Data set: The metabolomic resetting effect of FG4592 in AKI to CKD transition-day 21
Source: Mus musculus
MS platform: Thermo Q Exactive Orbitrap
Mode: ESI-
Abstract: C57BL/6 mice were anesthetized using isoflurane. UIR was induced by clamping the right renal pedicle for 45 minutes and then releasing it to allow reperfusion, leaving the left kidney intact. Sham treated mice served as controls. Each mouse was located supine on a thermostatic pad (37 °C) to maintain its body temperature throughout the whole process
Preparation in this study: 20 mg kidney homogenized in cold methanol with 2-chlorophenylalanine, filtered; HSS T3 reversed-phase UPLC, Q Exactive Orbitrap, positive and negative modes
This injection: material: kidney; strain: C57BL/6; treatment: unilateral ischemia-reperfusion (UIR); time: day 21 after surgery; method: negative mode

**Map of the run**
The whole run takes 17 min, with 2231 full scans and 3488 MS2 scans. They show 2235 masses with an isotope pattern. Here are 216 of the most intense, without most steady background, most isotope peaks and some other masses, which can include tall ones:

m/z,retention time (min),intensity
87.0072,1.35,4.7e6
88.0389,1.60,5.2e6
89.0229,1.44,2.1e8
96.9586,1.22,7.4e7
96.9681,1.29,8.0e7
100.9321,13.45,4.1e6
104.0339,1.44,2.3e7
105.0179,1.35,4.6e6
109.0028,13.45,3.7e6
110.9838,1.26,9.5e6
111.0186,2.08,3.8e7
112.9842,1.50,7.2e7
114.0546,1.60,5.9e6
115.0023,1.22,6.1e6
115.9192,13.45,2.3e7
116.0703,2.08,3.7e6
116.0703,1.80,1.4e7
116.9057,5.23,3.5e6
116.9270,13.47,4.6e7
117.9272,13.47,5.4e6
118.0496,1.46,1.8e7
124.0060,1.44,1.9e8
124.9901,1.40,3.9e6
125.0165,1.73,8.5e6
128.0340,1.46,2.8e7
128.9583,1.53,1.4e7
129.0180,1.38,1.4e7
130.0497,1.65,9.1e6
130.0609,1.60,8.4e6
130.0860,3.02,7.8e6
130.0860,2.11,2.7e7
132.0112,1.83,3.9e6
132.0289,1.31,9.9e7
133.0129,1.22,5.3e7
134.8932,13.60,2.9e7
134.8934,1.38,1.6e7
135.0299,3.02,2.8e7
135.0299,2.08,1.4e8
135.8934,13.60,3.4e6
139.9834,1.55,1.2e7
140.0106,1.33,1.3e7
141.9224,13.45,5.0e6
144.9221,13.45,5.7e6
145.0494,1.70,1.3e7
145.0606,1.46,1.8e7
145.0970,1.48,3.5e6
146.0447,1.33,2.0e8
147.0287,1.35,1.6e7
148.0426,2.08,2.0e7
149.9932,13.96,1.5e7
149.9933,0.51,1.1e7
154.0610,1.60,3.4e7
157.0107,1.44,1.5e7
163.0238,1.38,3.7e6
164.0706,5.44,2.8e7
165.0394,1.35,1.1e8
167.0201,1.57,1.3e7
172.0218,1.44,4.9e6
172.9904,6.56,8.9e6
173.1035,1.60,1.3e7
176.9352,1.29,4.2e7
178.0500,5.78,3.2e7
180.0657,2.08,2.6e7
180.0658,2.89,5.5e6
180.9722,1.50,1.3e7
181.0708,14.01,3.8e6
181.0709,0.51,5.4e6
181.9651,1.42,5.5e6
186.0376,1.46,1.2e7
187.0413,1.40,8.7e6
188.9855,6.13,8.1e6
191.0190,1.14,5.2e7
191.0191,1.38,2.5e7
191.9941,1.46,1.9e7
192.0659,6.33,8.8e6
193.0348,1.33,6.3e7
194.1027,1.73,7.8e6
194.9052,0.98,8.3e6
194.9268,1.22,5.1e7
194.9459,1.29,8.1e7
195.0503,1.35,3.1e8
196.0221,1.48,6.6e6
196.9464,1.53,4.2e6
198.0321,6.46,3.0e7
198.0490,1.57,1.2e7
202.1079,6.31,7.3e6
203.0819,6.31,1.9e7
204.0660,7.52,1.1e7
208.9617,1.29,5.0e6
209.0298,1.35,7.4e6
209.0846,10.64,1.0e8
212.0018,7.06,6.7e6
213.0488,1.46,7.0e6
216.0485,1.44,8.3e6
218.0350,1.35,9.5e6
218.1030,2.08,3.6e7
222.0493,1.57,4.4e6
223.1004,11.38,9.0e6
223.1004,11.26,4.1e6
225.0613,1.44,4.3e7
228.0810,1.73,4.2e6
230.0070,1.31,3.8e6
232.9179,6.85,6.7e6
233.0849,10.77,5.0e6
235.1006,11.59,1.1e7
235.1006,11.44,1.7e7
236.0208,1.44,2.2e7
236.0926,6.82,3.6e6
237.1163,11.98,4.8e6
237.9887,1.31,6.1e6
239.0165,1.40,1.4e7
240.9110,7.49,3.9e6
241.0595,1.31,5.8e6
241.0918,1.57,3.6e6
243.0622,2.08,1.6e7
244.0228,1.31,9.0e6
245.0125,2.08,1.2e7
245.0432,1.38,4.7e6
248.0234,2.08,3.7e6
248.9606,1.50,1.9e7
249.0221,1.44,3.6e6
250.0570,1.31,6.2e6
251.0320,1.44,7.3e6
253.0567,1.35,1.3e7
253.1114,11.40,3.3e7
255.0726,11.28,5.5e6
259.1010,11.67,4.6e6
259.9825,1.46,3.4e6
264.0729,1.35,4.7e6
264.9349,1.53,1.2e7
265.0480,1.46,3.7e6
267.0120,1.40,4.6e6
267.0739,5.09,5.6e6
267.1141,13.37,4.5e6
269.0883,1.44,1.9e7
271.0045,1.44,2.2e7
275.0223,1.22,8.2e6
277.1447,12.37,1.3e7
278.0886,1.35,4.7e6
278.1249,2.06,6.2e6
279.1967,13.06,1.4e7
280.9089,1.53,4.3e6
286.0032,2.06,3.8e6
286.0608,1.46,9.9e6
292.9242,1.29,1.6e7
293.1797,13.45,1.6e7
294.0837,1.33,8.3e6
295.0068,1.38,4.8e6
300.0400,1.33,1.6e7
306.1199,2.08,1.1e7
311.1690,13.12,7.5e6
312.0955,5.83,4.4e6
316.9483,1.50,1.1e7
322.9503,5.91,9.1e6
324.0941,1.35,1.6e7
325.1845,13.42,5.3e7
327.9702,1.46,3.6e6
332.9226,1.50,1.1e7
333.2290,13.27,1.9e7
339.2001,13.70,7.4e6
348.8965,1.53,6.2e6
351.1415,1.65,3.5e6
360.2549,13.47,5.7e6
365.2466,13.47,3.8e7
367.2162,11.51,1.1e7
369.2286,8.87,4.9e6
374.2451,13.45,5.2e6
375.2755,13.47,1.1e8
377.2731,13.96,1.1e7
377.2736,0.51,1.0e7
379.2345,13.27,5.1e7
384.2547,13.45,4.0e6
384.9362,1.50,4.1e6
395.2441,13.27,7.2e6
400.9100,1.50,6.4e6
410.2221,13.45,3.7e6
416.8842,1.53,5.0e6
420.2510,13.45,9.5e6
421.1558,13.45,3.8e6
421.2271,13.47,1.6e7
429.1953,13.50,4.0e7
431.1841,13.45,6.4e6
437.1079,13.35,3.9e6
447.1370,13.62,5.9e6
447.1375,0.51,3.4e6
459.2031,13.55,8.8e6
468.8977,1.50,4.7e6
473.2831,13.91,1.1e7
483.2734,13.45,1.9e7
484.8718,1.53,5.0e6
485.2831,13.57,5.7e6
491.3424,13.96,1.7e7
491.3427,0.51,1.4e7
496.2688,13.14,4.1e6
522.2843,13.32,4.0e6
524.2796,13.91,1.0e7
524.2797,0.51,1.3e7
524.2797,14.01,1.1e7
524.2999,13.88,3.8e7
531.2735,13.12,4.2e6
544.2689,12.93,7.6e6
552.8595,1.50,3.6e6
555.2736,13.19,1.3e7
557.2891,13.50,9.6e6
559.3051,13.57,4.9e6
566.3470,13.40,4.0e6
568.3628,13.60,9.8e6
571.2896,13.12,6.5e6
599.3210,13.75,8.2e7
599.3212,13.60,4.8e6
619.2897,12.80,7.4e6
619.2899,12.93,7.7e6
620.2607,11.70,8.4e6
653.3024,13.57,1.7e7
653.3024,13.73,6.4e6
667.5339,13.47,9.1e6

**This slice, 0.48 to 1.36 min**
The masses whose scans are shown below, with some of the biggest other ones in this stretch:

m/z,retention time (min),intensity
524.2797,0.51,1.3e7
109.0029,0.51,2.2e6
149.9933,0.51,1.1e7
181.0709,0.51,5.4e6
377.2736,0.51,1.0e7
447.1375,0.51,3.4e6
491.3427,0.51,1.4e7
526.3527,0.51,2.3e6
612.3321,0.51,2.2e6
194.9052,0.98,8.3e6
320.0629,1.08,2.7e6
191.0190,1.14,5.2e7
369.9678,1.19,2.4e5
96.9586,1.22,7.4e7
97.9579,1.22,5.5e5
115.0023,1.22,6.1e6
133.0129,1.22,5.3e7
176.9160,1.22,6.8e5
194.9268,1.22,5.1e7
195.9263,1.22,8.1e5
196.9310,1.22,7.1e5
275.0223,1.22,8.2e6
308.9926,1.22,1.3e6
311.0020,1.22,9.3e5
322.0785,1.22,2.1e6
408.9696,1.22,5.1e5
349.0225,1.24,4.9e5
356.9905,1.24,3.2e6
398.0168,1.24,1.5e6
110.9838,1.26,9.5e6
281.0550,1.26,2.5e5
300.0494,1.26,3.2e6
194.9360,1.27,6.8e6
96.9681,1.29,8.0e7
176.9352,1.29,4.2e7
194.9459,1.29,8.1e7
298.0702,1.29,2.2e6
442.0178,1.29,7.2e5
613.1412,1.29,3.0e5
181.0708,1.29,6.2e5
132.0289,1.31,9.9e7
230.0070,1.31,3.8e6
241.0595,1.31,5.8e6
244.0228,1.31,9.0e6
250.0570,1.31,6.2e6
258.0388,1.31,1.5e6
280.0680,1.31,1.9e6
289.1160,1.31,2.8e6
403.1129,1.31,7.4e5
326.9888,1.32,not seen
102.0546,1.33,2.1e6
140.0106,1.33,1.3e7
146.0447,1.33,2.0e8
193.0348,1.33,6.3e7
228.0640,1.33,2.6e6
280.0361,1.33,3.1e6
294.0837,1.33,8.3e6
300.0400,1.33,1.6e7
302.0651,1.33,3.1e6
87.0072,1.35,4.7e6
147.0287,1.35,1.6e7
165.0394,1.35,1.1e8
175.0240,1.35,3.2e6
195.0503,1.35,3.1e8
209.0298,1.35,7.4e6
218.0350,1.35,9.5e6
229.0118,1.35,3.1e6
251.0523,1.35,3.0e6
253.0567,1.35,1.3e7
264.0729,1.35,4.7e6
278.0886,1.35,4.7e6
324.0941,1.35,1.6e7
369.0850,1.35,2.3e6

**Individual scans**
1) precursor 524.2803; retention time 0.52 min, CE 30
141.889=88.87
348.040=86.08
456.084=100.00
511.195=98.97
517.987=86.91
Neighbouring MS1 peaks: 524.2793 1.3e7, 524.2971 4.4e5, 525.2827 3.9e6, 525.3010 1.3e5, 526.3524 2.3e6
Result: The ion is C27H43NO7P-. A better scan would help confirm this. Some main peaks are unassigned, so the spectrum may be mixed.

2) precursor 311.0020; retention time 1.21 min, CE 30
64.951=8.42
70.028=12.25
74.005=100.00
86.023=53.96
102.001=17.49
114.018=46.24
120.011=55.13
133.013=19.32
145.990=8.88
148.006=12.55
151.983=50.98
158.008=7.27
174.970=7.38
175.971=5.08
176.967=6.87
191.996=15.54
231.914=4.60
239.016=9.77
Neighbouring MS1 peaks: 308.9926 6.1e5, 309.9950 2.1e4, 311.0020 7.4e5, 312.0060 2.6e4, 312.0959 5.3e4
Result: [M-H]- of C8H12N2O7S2; best candidate, uncertain: NC(CSSCC(NC(=O)C(=O)O)C(=O)O)C(=O)O. Likely class: Carboxylic acids and derivatives.
Annotated peaks: m/z 64.951 HS2- | m/z 70.028 C3H4NO- | m/z 74.005 C2H4NS- | m/z 86.023 C3H4NO2- | m/z 102.001 C3H4NOS- | m/z 114.018 C4H4NO3- | m/z 120.011 C3H6NO2S- | m/z 145.990 C4H4NO3S- | m/z 148.006 C4H6NO3S- | m/z 174.970 C5H3O5S- | m/z 176.967 C5H5O3S2- | m/z 191.996 C5H6NO5S- | m/z 239.016 C6H11N2O4S2- loss of C2O3
Ranked candidates for C8H12N2O7S2 [M-H]-: NC(CSSCC(NC(=O)C(=O)O)C(=O)O)C(=O)O 52% | NC(CSSCC(N)C(=O)OC(=O)O)C(=O)OC=O 4% | NC(CSSC(C(=O)C(=O)O)C(N)C(=O)O)C(=O)O (in silico) 3% | not listed 41%

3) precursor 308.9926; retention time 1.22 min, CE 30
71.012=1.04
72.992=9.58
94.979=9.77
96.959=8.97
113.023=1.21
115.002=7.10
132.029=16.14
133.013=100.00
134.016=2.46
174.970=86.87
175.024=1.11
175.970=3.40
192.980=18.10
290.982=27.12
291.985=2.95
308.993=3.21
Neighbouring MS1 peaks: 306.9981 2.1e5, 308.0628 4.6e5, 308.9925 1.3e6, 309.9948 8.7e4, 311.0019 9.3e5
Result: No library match. Candidate ion formulas, none certain: C8H10N2O7PS-, score 0.17. Mass differences fit H2O to 290.982. By mass alone: 115.002 C4H3O4-, 72.992 C2HO3-.

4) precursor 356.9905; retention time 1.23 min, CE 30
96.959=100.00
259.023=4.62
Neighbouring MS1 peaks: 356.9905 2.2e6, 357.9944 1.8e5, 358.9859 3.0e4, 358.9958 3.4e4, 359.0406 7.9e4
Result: Reads as inorganic or metal-containing ion. A better scan would help confirm this.

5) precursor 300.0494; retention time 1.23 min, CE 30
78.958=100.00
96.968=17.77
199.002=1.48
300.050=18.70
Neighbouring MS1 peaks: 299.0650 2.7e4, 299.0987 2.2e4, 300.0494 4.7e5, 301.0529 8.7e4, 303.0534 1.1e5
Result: [M-H]- of C8H16NO9P; best candidate, uncertain: N-Acetyl-D-Glucosamine 6-Phosphate, CC(=O)NC1C(O)OC(COP(=O)(O)O)C(O)C1O. Likely class: Organooxygen compounds.
Annotated peaks: m/z 78.958 O3P- | m/z 96.968 H2O4P- | m/z 300.050 precursor
Ranked candidates for C8H16NO9P [M-H]-: N-Acetyl-D-Glucosamine 6-Phosphate, CC(=O)NC1C(O)OC(COP(=O)(O)O)C(O)C1O 61% | CC(=O)NC(C=O)C(O)C(O)C(O)COP(=O)(O)O 7% | not listed 32%

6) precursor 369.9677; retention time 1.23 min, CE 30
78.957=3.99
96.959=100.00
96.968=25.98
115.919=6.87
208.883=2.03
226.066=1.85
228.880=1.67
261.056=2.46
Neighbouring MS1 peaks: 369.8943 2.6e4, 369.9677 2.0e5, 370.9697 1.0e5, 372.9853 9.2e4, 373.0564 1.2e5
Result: Reads as inorganic or metal-containing ion.

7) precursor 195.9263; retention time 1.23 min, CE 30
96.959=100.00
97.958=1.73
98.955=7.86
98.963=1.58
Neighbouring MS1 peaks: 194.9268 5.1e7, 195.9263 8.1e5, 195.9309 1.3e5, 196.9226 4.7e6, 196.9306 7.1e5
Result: Reads as inorganic or metal-containing ion.

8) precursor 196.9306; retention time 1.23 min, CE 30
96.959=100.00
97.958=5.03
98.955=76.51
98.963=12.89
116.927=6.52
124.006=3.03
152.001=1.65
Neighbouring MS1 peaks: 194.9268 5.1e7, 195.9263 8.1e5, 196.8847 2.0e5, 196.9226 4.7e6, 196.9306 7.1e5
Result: Reads as inorganic or metal-containing ion. The spectrum may be mixed.

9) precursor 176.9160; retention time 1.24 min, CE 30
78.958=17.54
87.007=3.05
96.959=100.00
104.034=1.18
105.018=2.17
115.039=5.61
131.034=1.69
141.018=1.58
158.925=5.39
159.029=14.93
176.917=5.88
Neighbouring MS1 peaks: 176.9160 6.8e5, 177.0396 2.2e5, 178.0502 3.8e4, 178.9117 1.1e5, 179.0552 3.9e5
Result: Reads as inorganic or metal-containing ion.

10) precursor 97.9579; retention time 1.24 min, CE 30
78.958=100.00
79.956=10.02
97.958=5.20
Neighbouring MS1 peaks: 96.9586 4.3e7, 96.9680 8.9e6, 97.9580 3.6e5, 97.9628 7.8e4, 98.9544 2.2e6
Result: Reads as inorganic or metal-containing ion. A better scan would help confirm this.

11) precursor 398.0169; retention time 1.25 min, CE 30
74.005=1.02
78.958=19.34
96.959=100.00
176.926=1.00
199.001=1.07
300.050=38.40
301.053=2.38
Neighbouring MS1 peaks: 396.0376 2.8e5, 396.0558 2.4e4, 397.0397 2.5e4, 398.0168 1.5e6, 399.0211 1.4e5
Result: Reads as inorganic or metal-containing ion.

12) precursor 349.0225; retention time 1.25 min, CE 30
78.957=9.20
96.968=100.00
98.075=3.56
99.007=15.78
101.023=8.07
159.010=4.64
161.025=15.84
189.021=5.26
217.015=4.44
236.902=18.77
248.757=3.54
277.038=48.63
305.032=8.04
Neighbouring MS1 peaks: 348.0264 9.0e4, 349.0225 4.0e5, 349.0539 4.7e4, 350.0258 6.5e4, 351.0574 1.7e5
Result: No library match. Candidate ion formulas, none certain: C14H10N2O7P-, score 0.11.

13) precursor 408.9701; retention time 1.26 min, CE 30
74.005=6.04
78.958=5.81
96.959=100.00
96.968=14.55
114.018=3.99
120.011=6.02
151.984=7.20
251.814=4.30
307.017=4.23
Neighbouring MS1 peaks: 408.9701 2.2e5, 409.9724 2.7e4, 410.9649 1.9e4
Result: Reads as inorganic or metal-containing ion.

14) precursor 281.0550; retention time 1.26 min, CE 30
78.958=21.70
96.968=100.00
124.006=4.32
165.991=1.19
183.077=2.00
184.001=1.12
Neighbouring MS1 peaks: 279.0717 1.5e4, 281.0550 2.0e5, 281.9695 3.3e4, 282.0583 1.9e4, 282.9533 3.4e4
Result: Reads as inorganic or metal-containing ion.

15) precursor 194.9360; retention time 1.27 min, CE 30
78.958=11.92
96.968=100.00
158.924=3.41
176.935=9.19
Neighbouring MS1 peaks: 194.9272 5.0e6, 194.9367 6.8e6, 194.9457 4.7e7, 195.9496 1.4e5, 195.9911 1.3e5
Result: Reads as inorganic or metal-containing ion. The spectrum may be mixed.

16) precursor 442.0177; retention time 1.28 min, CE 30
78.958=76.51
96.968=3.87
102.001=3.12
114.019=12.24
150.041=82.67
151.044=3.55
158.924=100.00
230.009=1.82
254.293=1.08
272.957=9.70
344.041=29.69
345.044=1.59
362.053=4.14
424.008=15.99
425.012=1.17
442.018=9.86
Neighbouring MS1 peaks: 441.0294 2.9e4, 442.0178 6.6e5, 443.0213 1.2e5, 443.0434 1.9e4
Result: [M-H]-, C10H15N5O11P2, Nc1nc(=O)c2ncn(C3OC(COP(=O)(O)OP(=O)(O)O)C(O)C3O)c2[nH]1, Guanosine diphosphate [level 2] Stereochemistry is not determined. Belongs to Nucleosides, nucleotides, and analogues > Purine nucleotides.
Annotated peaks: m/z 78.958 O3P- metaphosphate | m/z 96.968 H2O4P- dihydrogen phosphate | m/z 442.018 precursor

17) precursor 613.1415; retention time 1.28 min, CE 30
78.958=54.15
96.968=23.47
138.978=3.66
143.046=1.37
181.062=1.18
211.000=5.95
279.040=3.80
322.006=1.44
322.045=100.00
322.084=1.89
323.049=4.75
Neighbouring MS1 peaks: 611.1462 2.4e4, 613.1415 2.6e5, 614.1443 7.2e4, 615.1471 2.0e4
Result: Likely CMP-N-acetyl-beta-neuraminate, CC(=O)NC1C(O)CC(OP(=O)(O)OCC2OC(n3ccc(N)nc3=O)C(O)C2O)(C(=O)O)OC1C(O)C(O)CO (C20H31N4O16P, [M-H]-). Likely class: Pyrimidine nucleotides.
Annotated peaks: m/z 78.958 O3P- metaphosphate | m/z 96.968 H2O4P- dihydrogen phosphate
Ranked candidates for C20H31N4O16P [M-H]-: CMP-N-acetyl-beta-neuraminate, CC(=O)NC1C(O)CC(OP(=O)(O)OCC2OC(n3ccc(N)nc3=O)C(O)C2O)(C(=O)O)OC1C(O)C(O)CO 76% | not listed 24%

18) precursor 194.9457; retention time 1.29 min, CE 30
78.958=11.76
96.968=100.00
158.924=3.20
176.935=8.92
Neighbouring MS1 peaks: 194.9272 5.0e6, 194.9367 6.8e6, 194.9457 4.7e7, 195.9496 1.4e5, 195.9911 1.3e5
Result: Reads as inorganic or metal-containing ion.

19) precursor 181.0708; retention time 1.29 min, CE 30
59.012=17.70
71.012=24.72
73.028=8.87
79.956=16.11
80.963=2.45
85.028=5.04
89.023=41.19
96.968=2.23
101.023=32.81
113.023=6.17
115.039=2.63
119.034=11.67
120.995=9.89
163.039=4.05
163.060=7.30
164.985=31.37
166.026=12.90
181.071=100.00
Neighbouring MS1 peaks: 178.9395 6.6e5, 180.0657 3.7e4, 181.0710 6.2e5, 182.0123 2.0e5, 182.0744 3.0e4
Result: Tentatively Mannitol, OCC(O)C(O)C(O)C(O)CO or a related isomer (C6H14O6, [M-H]-). Likely class: Organooxygen compounds.
Annotated peaks: m/z 59.012 C2H3O2- | m/z 71.012 C3H3O2- | m/z 73.028 C3H5O2- | m/z 85.028 C4H5O2- | m/z 89.023 C3H5O3- loss of C3H8O3 | m/z 101.023 C4H5O3- | m/z 113.023 C5H5O3- | m/z 115.039 C5H7O3- | m/z 119.034 C4H7O4- loss of C2H6O2 | m/z 163.060 C6H11O5- loss of H2O | m/z 181.071 precursor

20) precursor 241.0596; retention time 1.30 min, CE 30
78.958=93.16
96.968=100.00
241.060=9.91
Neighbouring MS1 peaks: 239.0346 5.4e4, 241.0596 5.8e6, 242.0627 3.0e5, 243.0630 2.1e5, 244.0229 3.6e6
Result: C6H14N2O6P-; most likely C6H15N2O6P as [M-H]-. No structure assigned.
Annotated peaks: m/z 78.958 O3P- | m/z 96.968 H2O4P- | m/z 241.060 precursor
Ranked candidates for C6H15N2O6P [M-H]-: NCCCNC(COP(=O)(O)O)C(=O)O (in silico) 6% | 5-phosphonooxy-lysine, NCC(CCC(N)C(=O)O)OP(=O)(O)O 5% | not listed 89%

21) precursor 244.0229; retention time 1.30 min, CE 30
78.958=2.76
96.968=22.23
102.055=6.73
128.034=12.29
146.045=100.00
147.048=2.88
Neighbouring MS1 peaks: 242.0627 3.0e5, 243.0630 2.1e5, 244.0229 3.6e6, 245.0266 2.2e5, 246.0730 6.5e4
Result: Best ion formula, uncertain: C5H11NO8P-. Likely class: Carboxylic acids and derivatives.
Annotated peaks: m/z 96.968 H2O4P- | m/z 102.055 C4H8NO2- | m/z 128.034 C5H6NO3- | m/z 146.045 C5H8NO4- loss of H3PO4

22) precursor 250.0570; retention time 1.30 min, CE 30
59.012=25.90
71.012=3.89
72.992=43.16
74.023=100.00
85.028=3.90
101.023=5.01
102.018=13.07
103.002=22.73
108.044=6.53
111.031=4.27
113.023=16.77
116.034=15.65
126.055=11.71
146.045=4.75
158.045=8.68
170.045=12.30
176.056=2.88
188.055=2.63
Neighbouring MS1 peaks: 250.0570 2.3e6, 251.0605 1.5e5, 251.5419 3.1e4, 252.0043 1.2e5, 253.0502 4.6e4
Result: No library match. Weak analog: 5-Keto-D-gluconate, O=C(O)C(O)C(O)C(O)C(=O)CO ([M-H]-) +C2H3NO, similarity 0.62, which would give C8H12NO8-. Candidate ion formulas, none certain: C8H12NO8-, score 0.84. The first would be C8H13NO8 as [M-H]-. Under C8H12NO8-: assigned product ions: 170.045 C7H8NO4-, 158.045 C6H8NO4-, 146.045 C5H8NO4-, 126.055 C6H8NO2-, 116.034 C4H6NO3-, 113.023 C5H5O3-, 108.044 C6H6NO-, 103.002 C3H3O4-, 102.018 C3H4NO3-, 101.023 C4H5O3-, 74.023 C2H4NO2-, 72.992 C2HO3-, 59.012 C2H3O2-. Mass differences fit C6H8O6 to 74.023.

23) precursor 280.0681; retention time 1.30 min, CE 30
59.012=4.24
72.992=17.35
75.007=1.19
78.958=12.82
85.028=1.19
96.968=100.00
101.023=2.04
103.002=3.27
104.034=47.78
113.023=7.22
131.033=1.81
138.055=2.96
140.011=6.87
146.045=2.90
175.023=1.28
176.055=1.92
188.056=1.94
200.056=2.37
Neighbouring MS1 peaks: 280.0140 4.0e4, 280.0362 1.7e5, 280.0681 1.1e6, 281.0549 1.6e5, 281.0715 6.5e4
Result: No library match. Candidate ion formulas, none certain: C8H15N3O6P-, score 0.42. Mass differences fit C6H8O6 to 104.034. By mass alone: 104.034 C3H6NO3-, 72.992 C2HO3-.

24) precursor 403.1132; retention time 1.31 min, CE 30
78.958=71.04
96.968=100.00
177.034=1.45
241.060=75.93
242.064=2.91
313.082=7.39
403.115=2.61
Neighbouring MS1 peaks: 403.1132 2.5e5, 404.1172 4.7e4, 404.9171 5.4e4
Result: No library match. Candidate ion formulas, none certain: C17H24O9P-, score 0.70. The first would be C17H25O9P as [M-H]-. Under C17H24O9P-: fragment formulas: 313.082 C14H18O6P-, 241.060 C11H14O4P-, 96.968 H2O4P-, 78.958 O3P-. Mass differences fit C6H10O5 to 241.060.

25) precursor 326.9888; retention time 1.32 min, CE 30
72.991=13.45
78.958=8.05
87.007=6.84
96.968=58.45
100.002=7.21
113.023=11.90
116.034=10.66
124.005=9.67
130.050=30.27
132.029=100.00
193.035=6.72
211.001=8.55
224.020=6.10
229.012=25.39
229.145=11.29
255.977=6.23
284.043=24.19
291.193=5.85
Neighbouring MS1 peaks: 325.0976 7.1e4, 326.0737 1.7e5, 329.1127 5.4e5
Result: The ion is C5H13O12P2-. A better scan would help confirm this.

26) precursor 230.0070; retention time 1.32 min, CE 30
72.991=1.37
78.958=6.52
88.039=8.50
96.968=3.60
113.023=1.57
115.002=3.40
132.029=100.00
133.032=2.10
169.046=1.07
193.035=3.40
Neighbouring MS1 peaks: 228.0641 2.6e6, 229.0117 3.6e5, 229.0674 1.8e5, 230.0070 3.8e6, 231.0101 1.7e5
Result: C4H9NO8P-; most likely C4H10NO8P as [M-H]-. No structure assigned. Likely class: Carboxylic acids and derivatives.
Annotated peaks: m/z 78.958 O3P- | m/z 88.039 C3H6NO2- | m/z 132.029 C4H6NO4- loss of H3PO4
Ranked candidates for C4H10NO8P [M-H]-: 2-amino-3,4-dihydroxy-4-phosphonooxybutanoic acid, NC(C(=O)O)C(O)C(O)OP(=O)(O)O 28% | NC(CC(O)(O)OP(=O)(O)O)C(=O)O (in silico) 8% | not listed 64%

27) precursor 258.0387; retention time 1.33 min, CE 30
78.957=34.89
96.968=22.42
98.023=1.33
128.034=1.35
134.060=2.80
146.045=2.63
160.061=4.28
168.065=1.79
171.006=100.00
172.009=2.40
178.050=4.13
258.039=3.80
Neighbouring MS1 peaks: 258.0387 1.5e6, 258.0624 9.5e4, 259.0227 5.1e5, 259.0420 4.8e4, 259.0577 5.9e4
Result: [M-H]- of C6H14NO8P; best candidate, uncertain: glycero-3-phosphoserine, NC(COP(=O)(O)OCC(O)CO)C(=O)O. Likely class: Glycerophospholipids.
Annotated peaks: m/z 78.957 O3P- | m/z 96.968 H2O4P- | m/z 160.061 C6H10NO4- loss of H3PO4 | m/z 171.006 C3H8O6P- loss of C3H5NO2 | m/z 258.039 precursor
Ranked candidates for C6H14NO8P [M-H]-: glycero-3-phosphoserine, NC(COP(=O)(O)OCC(O)CO)C(=O)O 63% | NC(COP(=O)(O)OC(CO)CO)C(=O)O 5% | not listed 32%

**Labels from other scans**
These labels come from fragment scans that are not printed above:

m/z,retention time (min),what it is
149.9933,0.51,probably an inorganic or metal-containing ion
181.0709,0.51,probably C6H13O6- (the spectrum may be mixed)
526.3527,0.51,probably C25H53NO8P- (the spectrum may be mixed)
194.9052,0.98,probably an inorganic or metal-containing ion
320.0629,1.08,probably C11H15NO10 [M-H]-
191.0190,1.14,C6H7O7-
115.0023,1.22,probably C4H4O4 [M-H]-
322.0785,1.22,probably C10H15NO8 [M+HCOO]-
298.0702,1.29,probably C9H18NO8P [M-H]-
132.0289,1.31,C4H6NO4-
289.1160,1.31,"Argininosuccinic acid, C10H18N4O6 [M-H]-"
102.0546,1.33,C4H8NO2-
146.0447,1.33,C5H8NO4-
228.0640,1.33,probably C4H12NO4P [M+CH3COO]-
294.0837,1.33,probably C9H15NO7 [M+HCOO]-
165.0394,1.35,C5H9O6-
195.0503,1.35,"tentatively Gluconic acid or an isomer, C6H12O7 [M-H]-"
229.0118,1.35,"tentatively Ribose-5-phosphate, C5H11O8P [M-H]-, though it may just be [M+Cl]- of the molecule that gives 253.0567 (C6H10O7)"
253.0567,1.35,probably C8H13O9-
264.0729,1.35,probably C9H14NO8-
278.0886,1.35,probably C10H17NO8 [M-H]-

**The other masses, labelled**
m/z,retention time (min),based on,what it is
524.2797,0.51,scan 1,probably C27H43NO7P- (the spectrum may be mixed)
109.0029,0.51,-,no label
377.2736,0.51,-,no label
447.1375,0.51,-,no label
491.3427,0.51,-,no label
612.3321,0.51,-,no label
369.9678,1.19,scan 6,probably an inorganic or metal-containing ion
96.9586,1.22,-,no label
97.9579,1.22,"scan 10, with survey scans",probably an isotope peak of 96.9586
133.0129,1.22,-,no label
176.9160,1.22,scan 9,probably an inorganic or metal-containing ion
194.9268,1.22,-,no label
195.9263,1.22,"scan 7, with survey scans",probably an isotope peak of 194.9268
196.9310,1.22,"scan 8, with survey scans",probably an isotope peak of 194.9268
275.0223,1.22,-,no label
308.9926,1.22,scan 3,no label
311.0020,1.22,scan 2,"tentatively NC(CSSCC(NC(=O)C(=O)O)C(=O)O)C(=O)O, C8H12N2O7S2 [M-H]-"
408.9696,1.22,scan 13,probably an inorganic or metal-containing ion
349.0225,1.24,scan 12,no label
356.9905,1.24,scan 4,probably an inorganic or metal-containing ion
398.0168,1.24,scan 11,probably an inorganic or metal-containing ion
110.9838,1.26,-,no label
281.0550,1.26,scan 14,probably an inorganic or metal-containing ion
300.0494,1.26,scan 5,"tentatively N-Acetyl-D-Glucosamine 6-Phosphate, C8H16NO9P [M-H]-"
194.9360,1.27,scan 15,probably an inorganic or metal-containing ion
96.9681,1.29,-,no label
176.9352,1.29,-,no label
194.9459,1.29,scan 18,probably an inorganic or metal-containing ion
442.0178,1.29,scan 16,"putatively Guanosine diphosphate, C10H15N5O11P2 [M-H]-"
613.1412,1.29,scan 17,"likely CMP-N-acetyl-beta-neuraminate, C20H31N4O16P [M-H]-"
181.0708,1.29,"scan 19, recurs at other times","tentatively Mannitol or an isomer, C6H14O6 [M-H]- (perhaps background, or a peak's tail)"
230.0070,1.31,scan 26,probably C4H10NO8P [M-H]-
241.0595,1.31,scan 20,probably C6H15N2O6P [M-H]-
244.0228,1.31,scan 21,tentatively C5H11NO8P-
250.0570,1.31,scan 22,no label
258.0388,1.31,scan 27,"tentatively glycero-3-phosphoserine, C6H14NO8P [M-H]-"
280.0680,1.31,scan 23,no label
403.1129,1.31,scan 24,no label
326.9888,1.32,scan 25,"probably C5H13O12P2- (not in the survey scan, so doubtful)"
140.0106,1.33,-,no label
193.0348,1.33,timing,probably [M-H]- of the molecule that gives 253.0567 (C6H10O7)
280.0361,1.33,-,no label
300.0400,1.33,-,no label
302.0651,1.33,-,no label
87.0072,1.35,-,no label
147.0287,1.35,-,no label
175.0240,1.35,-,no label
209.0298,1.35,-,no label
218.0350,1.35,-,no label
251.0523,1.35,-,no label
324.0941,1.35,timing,probably [M+HCOO]- of the molecule that gives 278.0886 (C10H17NO8)
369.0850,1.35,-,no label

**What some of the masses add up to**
- At 1.35 min, 2 masses probably come from one molecule, C10H17NO8: 278.0886 [M-H]- and 324.0941 [M+HCOO]-.
- At 1.35 min, 2 masses probably come from one molecule, C6H10O7: 253.0567 [M+CH3COO]- and 193.0348 [M-H]-.